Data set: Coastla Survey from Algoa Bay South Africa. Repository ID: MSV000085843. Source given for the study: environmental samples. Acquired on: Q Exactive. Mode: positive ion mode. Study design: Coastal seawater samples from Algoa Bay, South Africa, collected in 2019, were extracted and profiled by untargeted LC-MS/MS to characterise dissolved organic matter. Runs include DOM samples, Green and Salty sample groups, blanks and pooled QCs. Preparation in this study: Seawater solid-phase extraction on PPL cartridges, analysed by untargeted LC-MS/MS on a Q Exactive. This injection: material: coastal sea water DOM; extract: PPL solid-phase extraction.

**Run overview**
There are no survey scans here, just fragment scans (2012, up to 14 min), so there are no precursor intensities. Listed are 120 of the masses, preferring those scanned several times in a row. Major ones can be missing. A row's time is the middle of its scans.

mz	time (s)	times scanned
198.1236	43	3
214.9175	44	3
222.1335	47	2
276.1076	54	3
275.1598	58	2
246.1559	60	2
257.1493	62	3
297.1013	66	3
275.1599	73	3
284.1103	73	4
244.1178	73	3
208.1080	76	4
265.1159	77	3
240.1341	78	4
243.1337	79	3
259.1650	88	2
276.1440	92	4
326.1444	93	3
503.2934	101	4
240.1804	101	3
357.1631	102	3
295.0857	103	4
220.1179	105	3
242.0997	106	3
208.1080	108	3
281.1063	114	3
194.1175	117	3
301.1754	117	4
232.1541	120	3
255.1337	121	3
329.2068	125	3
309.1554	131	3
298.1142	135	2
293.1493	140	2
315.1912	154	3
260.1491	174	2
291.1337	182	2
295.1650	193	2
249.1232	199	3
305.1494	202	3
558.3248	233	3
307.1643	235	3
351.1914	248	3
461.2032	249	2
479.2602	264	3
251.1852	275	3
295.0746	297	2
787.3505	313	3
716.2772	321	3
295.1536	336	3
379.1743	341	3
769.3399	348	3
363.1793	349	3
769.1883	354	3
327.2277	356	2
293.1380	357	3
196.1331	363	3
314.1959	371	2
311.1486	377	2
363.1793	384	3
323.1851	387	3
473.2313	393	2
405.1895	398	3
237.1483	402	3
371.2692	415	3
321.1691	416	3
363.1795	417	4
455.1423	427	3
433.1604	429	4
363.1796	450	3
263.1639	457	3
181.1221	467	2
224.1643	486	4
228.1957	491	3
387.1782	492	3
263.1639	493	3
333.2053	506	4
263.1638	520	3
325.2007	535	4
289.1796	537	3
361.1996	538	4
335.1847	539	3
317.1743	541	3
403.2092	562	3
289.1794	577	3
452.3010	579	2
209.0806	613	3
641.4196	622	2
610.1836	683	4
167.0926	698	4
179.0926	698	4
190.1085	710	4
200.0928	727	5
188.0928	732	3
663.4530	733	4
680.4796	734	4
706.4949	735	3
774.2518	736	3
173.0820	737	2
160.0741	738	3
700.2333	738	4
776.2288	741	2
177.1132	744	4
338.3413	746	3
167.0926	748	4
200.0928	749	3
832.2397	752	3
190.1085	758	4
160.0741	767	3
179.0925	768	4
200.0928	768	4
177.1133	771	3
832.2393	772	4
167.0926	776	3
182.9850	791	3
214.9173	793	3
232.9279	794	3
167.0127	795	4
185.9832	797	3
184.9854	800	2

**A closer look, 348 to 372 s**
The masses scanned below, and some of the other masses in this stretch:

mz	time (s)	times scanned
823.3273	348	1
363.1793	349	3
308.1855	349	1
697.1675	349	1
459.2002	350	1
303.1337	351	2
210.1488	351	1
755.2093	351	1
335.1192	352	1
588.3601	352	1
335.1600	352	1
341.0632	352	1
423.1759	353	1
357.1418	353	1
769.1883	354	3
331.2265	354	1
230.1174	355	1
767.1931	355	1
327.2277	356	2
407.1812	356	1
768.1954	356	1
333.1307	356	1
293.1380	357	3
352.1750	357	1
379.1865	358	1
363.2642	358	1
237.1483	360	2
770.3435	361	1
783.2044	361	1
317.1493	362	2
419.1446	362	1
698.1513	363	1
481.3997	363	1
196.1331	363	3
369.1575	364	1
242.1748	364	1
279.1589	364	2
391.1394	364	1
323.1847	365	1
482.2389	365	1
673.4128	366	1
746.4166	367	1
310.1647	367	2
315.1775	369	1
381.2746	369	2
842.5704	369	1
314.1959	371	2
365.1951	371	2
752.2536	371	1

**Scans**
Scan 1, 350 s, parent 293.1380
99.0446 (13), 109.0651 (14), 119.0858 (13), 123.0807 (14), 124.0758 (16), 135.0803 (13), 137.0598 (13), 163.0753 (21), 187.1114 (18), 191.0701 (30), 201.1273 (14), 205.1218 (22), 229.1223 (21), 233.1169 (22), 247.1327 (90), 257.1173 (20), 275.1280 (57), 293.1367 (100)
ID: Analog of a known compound (CC(C(=O)O)=C1CCC2(C)CCC(=O)C(C)C2C1=O); mass difference +27.9949, +CO. (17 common, 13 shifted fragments) Formula C16H20O5, [M+H]+. The scaffold is a hypothesis.
Peak formulas, by exact mass: 293.1367 C16H21O5+ precursor; 275.1280 C16H19O4+ loss of H2O; 257.1173 C16H17O3+ loss of 2 H2O; 247.1327 C15H19O3+ loss of CH2O2; 233.1169 C14H17O3+ loss of C2H4O2; 229.1223 C15H17O2+ loss of CH2O2 + H2O; 205.1218 C13H17O2+ loss of C3H4O3; 201.1273 C14H17O+ loss of C2H4O4; 187.1114 C13H15O+; 163.0753 C10H11O2+; 137.0598 C8H9O2+; 135.0803 C9H11O+; 123.0807 C8H11O+; 119.0858 C9H11+; 109.0651 C7H9O+

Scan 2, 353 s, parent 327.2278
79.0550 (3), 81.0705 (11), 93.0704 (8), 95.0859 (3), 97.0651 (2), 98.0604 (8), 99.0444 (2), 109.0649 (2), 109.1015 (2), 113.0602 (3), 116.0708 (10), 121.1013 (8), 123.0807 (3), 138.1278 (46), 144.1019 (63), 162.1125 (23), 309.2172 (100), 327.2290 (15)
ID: Likely formula C17H30N2O4 ([M+H]+, ion C17H31N2O4+). Estimated probability 0.90. Class: Carboxylic acids and derivatives.
Peak formulas, by exact mass: 327.2290 C17H31N2O4+ precursor; 309.2172 C17H29N2O3+ loss of H2O; 162.1125 C7H16NO3+; 144.1019 C7H14NO2+; 138.1278 C9H16N+; 121.1013 C9H13+; 116.0708 C5H10NO2+; 98.0604 C5H8NO+; 93.0704 C7H9+; 81.0705 C6H9+

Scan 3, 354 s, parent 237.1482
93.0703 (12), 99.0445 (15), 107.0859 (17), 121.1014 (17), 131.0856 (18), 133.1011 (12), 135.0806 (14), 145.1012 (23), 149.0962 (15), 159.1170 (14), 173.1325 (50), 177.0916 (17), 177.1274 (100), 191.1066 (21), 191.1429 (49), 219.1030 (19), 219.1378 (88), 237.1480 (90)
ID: Likely formula C14H20O3 ([M+H]+, ion C14H21O3+). Estimated probability 0.92.
Peak formulas, by exact mass: 237.1480 C14H21O3+ precursor; 219.1378 C14H19O2+ loss of H2O; 191.1429 C13H19O+ loss of CH2O2; 191.1066 C12H15O2+ loss of C2H6O; 177.1274 C12H17O+ loss of C2H4O2; 177.0916 C11H13O2+ loss of C3H8O; 173.1325 C13H17+ loss of CH2O2 + H2O; 159.1170 C12H15+ loss of C2H6O3; 149.0962 C10H13O+ loss of C4H8O2; 145.1012 C11H13+ loss of C3H8O3; 135.0806 C9H11O+; 133.1011 C10H13+; 131.0856 C10H11+; 121.1014 C9H13+; 107.0859 C8H11+; 99.0445 C5H7O2+; 93.0703 C7H9+

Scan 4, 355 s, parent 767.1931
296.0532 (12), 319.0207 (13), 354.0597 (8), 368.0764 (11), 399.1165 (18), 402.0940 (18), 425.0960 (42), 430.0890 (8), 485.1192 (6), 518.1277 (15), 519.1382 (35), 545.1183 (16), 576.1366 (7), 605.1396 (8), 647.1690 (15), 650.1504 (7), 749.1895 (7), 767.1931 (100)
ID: No confident formula. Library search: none.

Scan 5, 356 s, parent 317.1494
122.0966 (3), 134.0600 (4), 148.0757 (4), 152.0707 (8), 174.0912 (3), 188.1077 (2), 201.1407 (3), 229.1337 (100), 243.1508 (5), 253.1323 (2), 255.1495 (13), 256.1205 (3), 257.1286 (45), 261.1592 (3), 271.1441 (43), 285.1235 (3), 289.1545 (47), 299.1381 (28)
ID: Likely formula C17H20N2O4 ([M+H]+, ion C17H21N2O4+). Estimated probability 0.85. Class: Tetrapyrroles and derivatives.
Peak formulas, by exact mass: 289.1545 C16H21N2O3+ loss of CO; 271.1441 C16H19N2O2+ loss of CH2O2; 257.1286 C15H17N2O2+ loss of C2H4O2; 255.1495 C16H19N2O+ loss of CH2O3; 229.1337 C14H17N2O+ loss of C3H4O3; 152.0707 C8H10NO2+; 134.0600 C8H8NO+
Structure candidates for C17H20N2O4 [M+H]+, most likely first: 0.11 CCC1=C(C)C(=O)NC1=Cc1[nH]c(C=O)c(CCC(=O)O)c1C (in silico); 0.05 CCC1=C(C)C(=Cc2[nH]c(C=O)c(CCC(=O)O)c2C)NC1=O (in silico); 0.84 something else

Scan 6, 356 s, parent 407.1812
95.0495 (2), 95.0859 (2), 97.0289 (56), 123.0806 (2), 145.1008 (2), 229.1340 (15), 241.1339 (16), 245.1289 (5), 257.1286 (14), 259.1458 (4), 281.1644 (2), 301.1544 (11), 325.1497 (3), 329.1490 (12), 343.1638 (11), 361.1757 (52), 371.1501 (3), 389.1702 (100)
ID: Likely formula C20H26N2O7 ([M+H]+, ion C20H27N2O7+). Estimated probability 0.84.
Peak formulas, by exact mass: 389.1702 C20H25N2O6+ loss of H2O; 361.1757 C19H25N2O5+ loss of CH2O2; 343.1638 C16H25NO7+•; 301.1544 C17H21N2O3+; 257.1286 C15H17N2O2+; 245.1289 C14H17N2O2+; 241.1339 C15H17N2O+; 229.1340 C14H17N2O+; 97.0289 C5H5O2+

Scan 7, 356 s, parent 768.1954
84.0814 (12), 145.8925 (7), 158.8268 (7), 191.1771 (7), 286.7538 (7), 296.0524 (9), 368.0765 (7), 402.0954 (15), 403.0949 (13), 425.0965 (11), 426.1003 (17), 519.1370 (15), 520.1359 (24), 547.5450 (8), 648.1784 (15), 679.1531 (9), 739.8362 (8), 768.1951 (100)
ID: Fragments with one fitting formula: 84.0814 C5H10N+. Commonly read as 84.0814 (lysine or pipecolate immonium), though other structures fit. No confident formula. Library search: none.

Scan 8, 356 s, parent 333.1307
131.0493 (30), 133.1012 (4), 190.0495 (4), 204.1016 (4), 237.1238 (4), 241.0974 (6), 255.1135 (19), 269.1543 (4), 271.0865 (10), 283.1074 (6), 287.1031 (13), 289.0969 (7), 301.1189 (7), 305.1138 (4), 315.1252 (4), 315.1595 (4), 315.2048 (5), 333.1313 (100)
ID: Best ion formula, uncertain: C16H22NaO6+.

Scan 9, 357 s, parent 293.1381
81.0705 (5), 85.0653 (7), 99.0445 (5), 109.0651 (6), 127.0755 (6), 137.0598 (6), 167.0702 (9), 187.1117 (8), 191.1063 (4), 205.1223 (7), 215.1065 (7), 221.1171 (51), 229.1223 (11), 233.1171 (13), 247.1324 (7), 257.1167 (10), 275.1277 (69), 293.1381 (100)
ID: Likely formula C16H20O5 ([M+H]+, ion C16H21O5+). Estimated probability 0.72.
Peak formulas, by exact mass: 293.1381 C16H21O5+ precursor; 275.1277 C16H19O4+ loss of H2O; 233.1171 C14H17O3+ loss of C2H4O2; 229.1223 C15H17O2+ loss of CH2O2 + H2O; 221.1171 C13H17O3+ loss of C3H4O2; 215.1065 C14H15O2+ loss of C2H6O3; 205.1223 C13H17O2+ loss of C3H4O3; 191.1063 C12H15O2+; 187.1117 C13H15O+; 167.0702 C9H11O3+; 137.0598 C8H9O2+; 127.0755 C7H11O2+; 109.0651 C7H9O+; 99.0445 C5H7O2+; 85.0653 C5H9O+; 81.0705 C6H9+

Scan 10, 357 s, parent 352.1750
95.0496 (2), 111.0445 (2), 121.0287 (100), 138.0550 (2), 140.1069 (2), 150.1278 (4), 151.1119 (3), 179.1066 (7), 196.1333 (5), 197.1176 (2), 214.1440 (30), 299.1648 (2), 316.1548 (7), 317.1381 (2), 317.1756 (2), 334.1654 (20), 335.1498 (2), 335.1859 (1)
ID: The ion is C18H26NO6+. Estimated probability 0.99.
Peak formulas, by exact mass: 334.1654 C18H24NO5+ loss of H2O; 316.1548 C18H22NO4+ loss of 2 H2O; 214.1440 C11H20NO3+; 196.1333 C11H18NO2+; 179.1066 C11H15O2+; 150.1278 C10H16N+; 121.0287 C7H5O2+

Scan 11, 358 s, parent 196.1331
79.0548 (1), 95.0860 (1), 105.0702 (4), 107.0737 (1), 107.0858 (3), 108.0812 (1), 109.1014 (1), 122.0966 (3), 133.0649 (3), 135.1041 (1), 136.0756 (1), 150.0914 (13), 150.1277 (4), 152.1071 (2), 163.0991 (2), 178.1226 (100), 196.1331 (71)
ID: The ion is C11H18NO2+. Estimated probability 1.00.
Peak formulas, by exact mass: 196.1331 C11H18NO2+ precursor; 178.1226 C11H16NO+ loss of H2O; 150.1277 C10H16N+ loss of CH2O2; 150.0914 C9H12NO+ loss of C2H6O

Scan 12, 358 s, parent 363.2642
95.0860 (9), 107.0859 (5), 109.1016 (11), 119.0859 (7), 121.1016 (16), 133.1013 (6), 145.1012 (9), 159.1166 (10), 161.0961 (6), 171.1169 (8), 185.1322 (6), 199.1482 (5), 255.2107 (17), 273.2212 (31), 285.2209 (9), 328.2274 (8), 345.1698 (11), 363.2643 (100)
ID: Best ion formula, uncertain: C21H35N2O3+. Estimated probability 0.81.
Peak formulas, by exact mass: 363.2643 C21H35N2O3+ precursor; 328.2274 C21H30NO2+ loss of H2O + NH3; 273.2212 C19H29O+ loss of C2H6N2O2; 255.2107 C19H27+; 199.1482 C15H19+; 185.1322 C14H17+; 171.1169 C13H15+; 161.0961 C11H13O+; 159.1166 C12H15+; 145.1012 C11H13+; 133.1013 C10H13+; 121.1016 C9H13+; 119.0859 C9H11+; 109.1016 C8H13+; 107.0859 C8H11+; 95.0860 C7H11+

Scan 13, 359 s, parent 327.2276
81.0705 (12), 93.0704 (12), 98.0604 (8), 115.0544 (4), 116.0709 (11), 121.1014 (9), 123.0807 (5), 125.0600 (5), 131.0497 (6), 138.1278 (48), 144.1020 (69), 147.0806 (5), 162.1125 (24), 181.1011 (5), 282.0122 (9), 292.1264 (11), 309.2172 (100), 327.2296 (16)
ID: Likely formula C17H30N2O4 ([M+H]+, ion C17H31N2O4+). Estimated probability 0.89. Class: Carboxylic acids and derivatives.
Peak formulas, by exact mass: 327.2296 C17H31N2O4+ precursor; 309.2172 C17H29N2O3+ loss of H2O; 181.1011 C14H13+; 162.1125 C7H16NO3+; 147.0806 C10H11O+; 144.1020 C7H14NO2+; 138.1278 C9H16N+; 131.0497 C9H7O+; 125.0600 C7H9O2+; 123.0807 C8H11O+; 121.1014 C9H13+; 116.0709 C5H10NO2+; 98.0604 C5H8NO+; 93.0704 C7H9+; 81.0705 C6H9+

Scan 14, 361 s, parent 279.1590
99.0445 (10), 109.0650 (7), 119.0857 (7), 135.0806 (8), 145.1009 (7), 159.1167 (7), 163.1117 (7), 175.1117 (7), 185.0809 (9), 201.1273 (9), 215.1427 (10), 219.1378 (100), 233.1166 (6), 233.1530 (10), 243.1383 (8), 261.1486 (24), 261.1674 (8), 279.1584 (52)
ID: Likely formula C16H22O4 ([M+H]+, ion C16H23O4+). Estimated probability 0.89.
Peak formulas, by exact mass: 279.1584 C16H23O4+ precursor; 261.1486 C16H21O3+ loss of H2O; 243.1383 C16H19O2+ loss of 2 H2O; 219.1378 C14H19O2+ loss of C2H4O2; 215.1427 C15H19O+ loss of CH2O2 + H2O; 201.1273 C14H17O+ loss of C2H6O3; 185.0809 C9H13O4+ loss of C7H10; 175.1117 C12H15O+; 163.1117 C11H15O+; 159.1167 C12H15+; 145.1009 C11H13+; 135.0806 C9H11O+; 119.0857 C9H11+; 109.0650 C7H9O+; 99.0445 C5H7O2+

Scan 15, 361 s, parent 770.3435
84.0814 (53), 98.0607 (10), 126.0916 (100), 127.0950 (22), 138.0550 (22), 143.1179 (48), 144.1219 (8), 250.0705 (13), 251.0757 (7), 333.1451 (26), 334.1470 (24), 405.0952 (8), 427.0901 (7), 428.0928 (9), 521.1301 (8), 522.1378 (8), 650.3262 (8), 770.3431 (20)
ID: Fragments with one fitting formula: 143.1179 C7H15N2O+, 138.0550 C7H8NO2+, 126.0916 C7H12NO+, 98.0607 C5H8NO+, 84.0814 C5H10N+. Commonly read as 84.0814 (lysine or pipecolate immonium), though other structures fit. No confident formula. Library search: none.

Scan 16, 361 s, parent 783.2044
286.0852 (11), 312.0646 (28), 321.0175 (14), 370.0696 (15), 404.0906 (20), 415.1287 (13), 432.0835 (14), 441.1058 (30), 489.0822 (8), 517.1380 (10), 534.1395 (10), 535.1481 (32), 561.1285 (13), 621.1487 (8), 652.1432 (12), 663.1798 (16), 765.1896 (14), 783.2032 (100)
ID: No confident formula. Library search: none.

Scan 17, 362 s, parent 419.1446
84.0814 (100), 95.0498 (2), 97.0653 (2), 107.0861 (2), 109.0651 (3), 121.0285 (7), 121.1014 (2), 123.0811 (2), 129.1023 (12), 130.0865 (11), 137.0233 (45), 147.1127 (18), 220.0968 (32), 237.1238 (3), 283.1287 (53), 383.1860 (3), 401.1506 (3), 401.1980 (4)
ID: Tentatively Azotochelin, O=C(NCCCCC(NC(=O)c1cccc(O)c1O)C(=O)O)c1cccc(O)c1O (C20H22N2O8, [M+H]+). Estimated probability 0.67.
Peak formulas, by exact mass: 283.1287 C13H19N2O5+; 220.0968 C12H14NO3+; 147.1127 C6H15N2O2+; 137.0233 C7H5O3+; 130.0865 C6H12NO2+; 129.1023 C6H13N2O+; 121.0285 C7H5O2+; 84.0814 C5H10N+
Structure candidates for C20H22N2O8 [M+H]+, most likely first: 0.67 Azotochelin, O=C(NCCCCC(NC(=O)c1cccc(O)c1O)C(=O)O)c1cccc(O)c1O; 0.33 something else

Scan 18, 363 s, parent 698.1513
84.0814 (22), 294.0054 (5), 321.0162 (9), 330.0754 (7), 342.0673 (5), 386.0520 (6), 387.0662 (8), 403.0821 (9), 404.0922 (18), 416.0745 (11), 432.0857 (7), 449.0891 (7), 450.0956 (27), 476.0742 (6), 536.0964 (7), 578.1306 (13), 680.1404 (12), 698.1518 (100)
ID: Ion C23H27F3N7O15+; neutral C23H26F3N7O15, RDBE 13; structure open.
Peak formulas, by exact mass: 698.1518 C23H27F3N7O15+ precursor; 680.1404 C23H25F3N7O14+ loss of H2O; 84.0814 C5H10N+

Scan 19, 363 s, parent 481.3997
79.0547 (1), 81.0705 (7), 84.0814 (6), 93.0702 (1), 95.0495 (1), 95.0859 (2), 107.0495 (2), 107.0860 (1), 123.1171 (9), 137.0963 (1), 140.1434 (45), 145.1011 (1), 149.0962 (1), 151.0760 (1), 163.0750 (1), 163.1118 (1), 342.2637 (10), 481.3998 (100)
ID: Likely Bis(2,2,6,6-tetramethyl-4-piperidyl)sebacate, CC1(C)CC(OC(=O)CCCCCCCCC(=O)OC2CC(C)(C)NC(C)(C)C2)CC(C)(C)N1 (C28H52N2O4, [M+H]+). Estimated probability 0.79. Class: Fatty Acyls.
Peak formulas, by exact mass: 481.3998 C28H53N2O4+ precursor; 342.2637 C19H36NO4+; 140.1434 C9H18N+; 123.1171 C9H15+; 107.0495 C7H7O+; 95.0859 C7H11+; 84.0814 C5H10N+ tetrahydropyridinium (piperidine type); 81.0705 C6H9+
Structure candidates for C28H52N2O4 [M+H]+, most likely first: 0.79 Bis(2,2,6,6-tetramethyl-4-piperidyl)sebacate, CC1(C)CC(OC(=O)CCCCCCCCC(=O)OC2CC(C)(C)NC(C)(C)C2)CC(C)(C)N1; 0.21 something else

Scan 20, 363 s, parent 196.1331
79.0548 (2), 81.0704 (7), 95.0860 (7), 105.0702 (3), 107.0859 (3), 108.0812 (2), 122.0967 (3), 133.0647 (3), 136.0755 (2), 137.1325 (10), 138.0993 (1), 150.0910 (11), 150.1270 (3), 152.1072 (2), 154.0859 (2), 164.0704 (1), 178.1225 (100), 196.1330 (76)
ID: The ion is C11H18NO2+. Estimated probability 1.00.
Peak formulas, by exact mass: 196.1330 C11H18NO2+ precursor; 178.1225 C11H16NO+ loss of H2O; 150.0910 C9H12NO+ loss of C2H6O; 137.1325 C10H17+ loss of CHNO2; 95.0860 C7H11+; 81.0704 C6H9+

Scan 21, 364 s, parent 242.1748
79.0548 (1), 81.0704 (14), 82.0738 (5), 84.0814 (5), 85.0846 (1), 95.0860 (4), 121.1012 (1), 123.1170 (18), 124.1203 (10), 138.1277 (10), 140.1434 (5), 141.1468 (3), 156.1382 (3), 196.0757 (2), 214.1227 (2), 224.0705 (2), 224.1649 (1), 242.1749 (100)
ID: Likely formula C13H23NO3 ([M+H]+, ion C13H24NO3+). Estimated probability 0.85.
Peak formulas, by exact mass: 242.1749 C13H24NO3+ precursor; 224.1649 C13H22NO2+ loss of H2O; 156.1382 C9H18NO+ loss of C4H6O2; 140.1434 C9H18N+; 138.1277 C9H16N+; 123.1170 C9H15+; 121.1012 C9H13+; 95.0860 C7H11+; 84.0814 C5H10N+; 81.0704 C6H9+; 79.0548 C6H7+
Structure candidates for C13H23NO3 [M+H]+, most likely first: 0.10 CC1(C)CC(OC(=O)C2CC2)CC(C)(C)N1O; 0.05 C=C(C)C(=O)OC1CC(C)(C)N(O)C(C)(C)C1; 0.85 something else

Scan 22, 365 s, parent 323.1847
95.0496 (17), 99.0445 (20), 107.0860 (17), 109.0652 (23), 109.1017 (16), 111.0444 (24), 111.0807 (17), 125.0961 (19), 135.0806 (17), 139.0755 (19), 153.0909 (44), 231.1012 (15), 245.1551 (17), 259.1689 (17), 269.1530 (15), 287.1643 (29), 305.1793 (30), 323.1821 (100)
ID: Mass differences fit 2 H2O to 287.1643, 3 H2O to 269.1530, CH2O2 + H2O to 259.1689. Fragments with one fitting formula: 135.0806 C9H11O+, 125.0961 C8H13O+, 111.0807 C7H11O+, 111.0444 C6H7O2+, 109.1017 C8H13+, 109.0652 C7H9O+, 107.0860 C8H11+, 99.0445 C5H7O2+, 95.0496 C6H7O+. No confident formula. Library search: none.

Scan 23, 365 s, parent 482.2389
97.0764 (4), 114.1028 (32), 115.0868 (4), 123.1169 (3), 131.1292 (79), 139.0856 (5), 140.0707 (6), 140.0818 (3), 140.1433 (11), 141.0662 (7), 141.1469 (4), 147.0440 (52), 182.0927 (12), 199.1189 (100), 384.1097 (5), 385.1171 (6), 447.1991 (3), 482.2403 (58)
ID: Best ion formula, uncertain: C25H32N5O5+. Estimated probability 0.51.
Peak formulas, by exact mass: 482.2403 C25H32N5O5+ precursor; 199.1189 C8H15N4O2+; 182.0927 C8H12N3O2+; 147.0440 C9H7O2+; 141.0662 C6H9N2O2+; 140.1433 C9H18N+; 140.0707 C7H10NO2+; 131.1292 C5H15N4+; 114.1028 C5H12N3+

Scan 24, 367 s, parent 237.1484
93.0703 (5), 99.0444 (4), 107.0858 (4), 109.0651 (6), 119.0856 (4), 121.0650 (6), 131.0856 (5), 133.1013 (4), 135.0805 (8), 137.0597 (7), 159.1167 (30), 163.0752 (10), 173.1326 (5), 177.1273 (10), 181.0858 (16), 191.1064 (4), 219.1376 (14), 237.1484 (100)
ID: Likely formula C14H20O3 ([M+H]+, ion C14H21O3+). Estimated probability 0.90.
Peak formulas, by exact mass: 237.1484 C14H21O3+ precursor; 219.1376 C14H19O2+ loss of H2O; 191.1064 C12H15O2+ loss of C2H6O; 181.0858 C10H13O3+ loss of C4H8; 177.1273 C12H17O+ loss of C2H4O2; 173.1326 C13H17+ loss of CH2O2 + H2O; 163.0752 C10H11O2+ loss of C4H10O; 159.1167 C12H15+ loss of C2H6O3; 137.0597 C8H9O2+; 135.0805 C9H11O+; 133.1013 C10H13+; 131.0856 C10H11+; 121.0650 C8H9O+; 119.0856 C9H11+; 109.0651 C7H9O+; 107.0858 C8H11+; 99.0444 C5H7O2+; 93.0703 C7H9+

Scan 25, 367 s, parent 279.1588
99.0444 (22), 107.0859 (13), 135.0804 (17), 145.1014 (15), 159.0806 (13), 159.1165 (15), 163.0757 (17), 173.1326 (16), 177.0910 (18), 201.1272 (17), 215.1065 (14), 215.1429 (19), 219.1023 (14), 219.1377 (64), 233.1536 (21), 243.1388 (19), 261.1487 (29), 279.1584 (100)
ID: Likely formula C16H22O4 ([M+H]+, ion C16H23O4+). Estimated probability 0.87.
Peak formulas, by exact mass: 279.1584 C16H23O4+ precursor; 261.1487 C16H21O3+ loss of H2O; 243.1388 C16H19O2+ loss of 2 H2O; 233.1536 C15H21O2+ loss of CH2O2; 219.1377 C14H19O2+ loss of C2H4O2; 219.1023 C13H15O3+ loss of C3H8O; 215.1429 C15H19O+ loss of CH2O2 + H2O; 215.1065 C14H15O2+; 201.1272 C14H17O+ loss of C2H6O3; 177.0910 C11H13O2+; 173.1326 C13H17+; 163.0757 C10H11O2+; 159.1165 C12H15+; 159.0806 C11H11O+; 145.1014 C11H13+; 135.0804 C9H11O+; 107.0859 C8H11+; 99.0444 C5H7O2+

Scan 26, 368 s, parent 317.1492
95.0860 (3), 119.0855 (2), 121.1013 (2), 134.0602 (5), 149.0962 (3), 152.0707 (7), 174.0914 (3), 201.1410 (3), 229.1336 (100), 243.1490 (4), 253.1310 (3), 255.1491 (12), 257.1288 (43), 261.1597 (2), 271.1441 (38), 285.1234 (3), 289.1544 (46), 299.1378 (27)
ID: Likely formula C17H20N2O4 ([M+H]+, ion C17H21N2O4+). Estimated probability 0.85. Class: Tetrapyrroles and derivatives.
Peak formulas, by exact mass: 289.1544 C16H21N2O3+ loss of CO; 271.1441 C16H19N2O2+ loss of CH2O2; 257.1288 C15H17N2O2+ loss of C2H4O2; 255.1491 C16H19N2O+ loss of CH2O3; 243.1490 C15H19N2O+ loss of C2H2O3; 229.1336 C14H17N2O+ loss of C3H4O3; 152.0707 C8H10NO2+; 134.0602 C8H8NO+
Structure candidates for C17H20N2O4 [M+H]+, most likely first: 0.11 CCC1=C(C)C(=O)NC1=Cc1[nH]c(C=O)c(CCC(=O)O)c1C (in silico); 0.05 CCC1=C(C)C(=Cc2[nH]c(C=O)c(CCC(=O)O)c2C)NC1=O (in silico); 0.84 something else

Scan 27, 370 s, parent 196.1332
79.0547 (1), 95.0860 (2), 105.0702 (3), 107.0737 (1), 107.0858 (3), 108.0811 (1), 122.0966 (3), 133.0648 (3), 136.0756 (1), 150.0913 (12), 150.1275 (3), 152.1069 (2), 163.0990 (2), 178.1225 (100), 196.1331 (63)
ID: The ion is C11H18NO2+. Estimated probability 1.00.
Peak formulas, by exact mass: 196.1331 C11H18NO2+ precursor; 178.1225 C11H16NO+ loss of H2O; 150.0913 C9H12NO+ loss of C2H6O

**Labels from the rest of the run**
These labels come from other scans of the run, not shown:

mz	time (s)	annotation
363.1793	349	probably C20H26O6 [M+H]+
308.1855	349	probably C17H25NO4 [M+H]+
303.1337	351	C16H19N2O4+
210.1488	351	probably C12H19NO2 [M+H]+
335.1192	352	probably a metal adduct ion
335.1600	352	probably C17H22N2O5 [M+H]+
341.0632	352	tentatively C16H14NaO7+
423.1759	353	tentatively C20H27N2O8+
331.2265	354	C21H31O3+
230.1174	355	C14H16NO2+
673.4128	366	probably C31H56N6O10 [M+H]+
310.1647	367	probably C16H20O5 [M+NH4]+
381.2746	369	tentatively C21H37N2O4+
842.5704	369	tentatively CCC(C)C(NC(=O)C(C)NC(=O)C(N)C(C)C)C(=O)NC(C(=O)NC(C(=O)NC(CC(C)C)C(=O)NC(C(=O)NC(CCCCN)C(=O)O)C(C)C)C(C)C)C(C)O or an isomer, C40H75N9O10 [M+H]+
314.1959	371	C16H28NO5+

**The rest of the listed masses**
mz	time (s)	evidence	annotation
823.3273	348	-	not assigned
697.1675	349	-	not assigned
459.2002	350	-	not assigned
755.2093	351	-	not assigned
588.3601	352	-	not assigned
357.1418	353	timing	probably [M+Na]+ of the molecule that gives 335.1600 (C17H22N2O5)
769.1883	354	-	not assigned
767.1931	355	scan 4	not assigned
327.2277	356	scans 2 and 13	probably C17H30N2O4 [M+H]+
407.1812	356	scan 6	probably C20H26N2O7 [M+H]+
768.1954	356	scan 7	not assigned
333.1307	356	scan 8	tentatively C16H22NaO6+
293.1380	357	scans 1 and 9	probably C16H20O5 [M+H]+
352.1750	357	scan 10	C18H26NO6+
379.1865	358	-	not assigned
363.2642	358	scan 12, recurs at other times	tentatively C21H35N2O3+ (perhaps background, or a peak's tail)
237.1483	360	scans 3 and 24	probably C14H20O3 [M+H]+
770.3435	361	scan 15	not assigned
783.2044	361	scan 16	not assigned
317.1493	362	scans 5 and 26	probably C17H20N2O4 [M+H]+
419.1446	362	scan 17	tentatively Azotochelin, C20H22N2O8 [M+H]+
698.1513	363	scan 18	C23H27F3N7O15+
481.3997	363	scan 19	likely Bis(2,2,6,6-tetramethyl-4-piperidyl)sebacate, C28H52N2O4 [M+H]+, usually a lab contaminant
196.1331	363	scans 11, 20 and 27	C11H18NO2+
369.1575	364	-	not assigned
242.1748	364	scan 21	probably C13H23NO3 [M+H]+
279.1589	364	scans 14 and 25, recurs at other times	probably C16H22O4 [M+H]+ (perhaps background, or a peak's tail)
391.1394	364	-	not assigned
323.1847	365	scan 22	not assigned
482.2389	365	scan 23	tentatively C25H32N5O5+
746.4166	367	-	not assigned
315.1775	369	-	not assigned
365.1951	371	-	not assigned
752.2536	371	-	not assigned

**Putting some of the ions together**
- At 352 s, 2 masses probably come from one molecule, C17H22N2O5: 335.1600 [M+H]+ and 357.1418 [M+Na]+.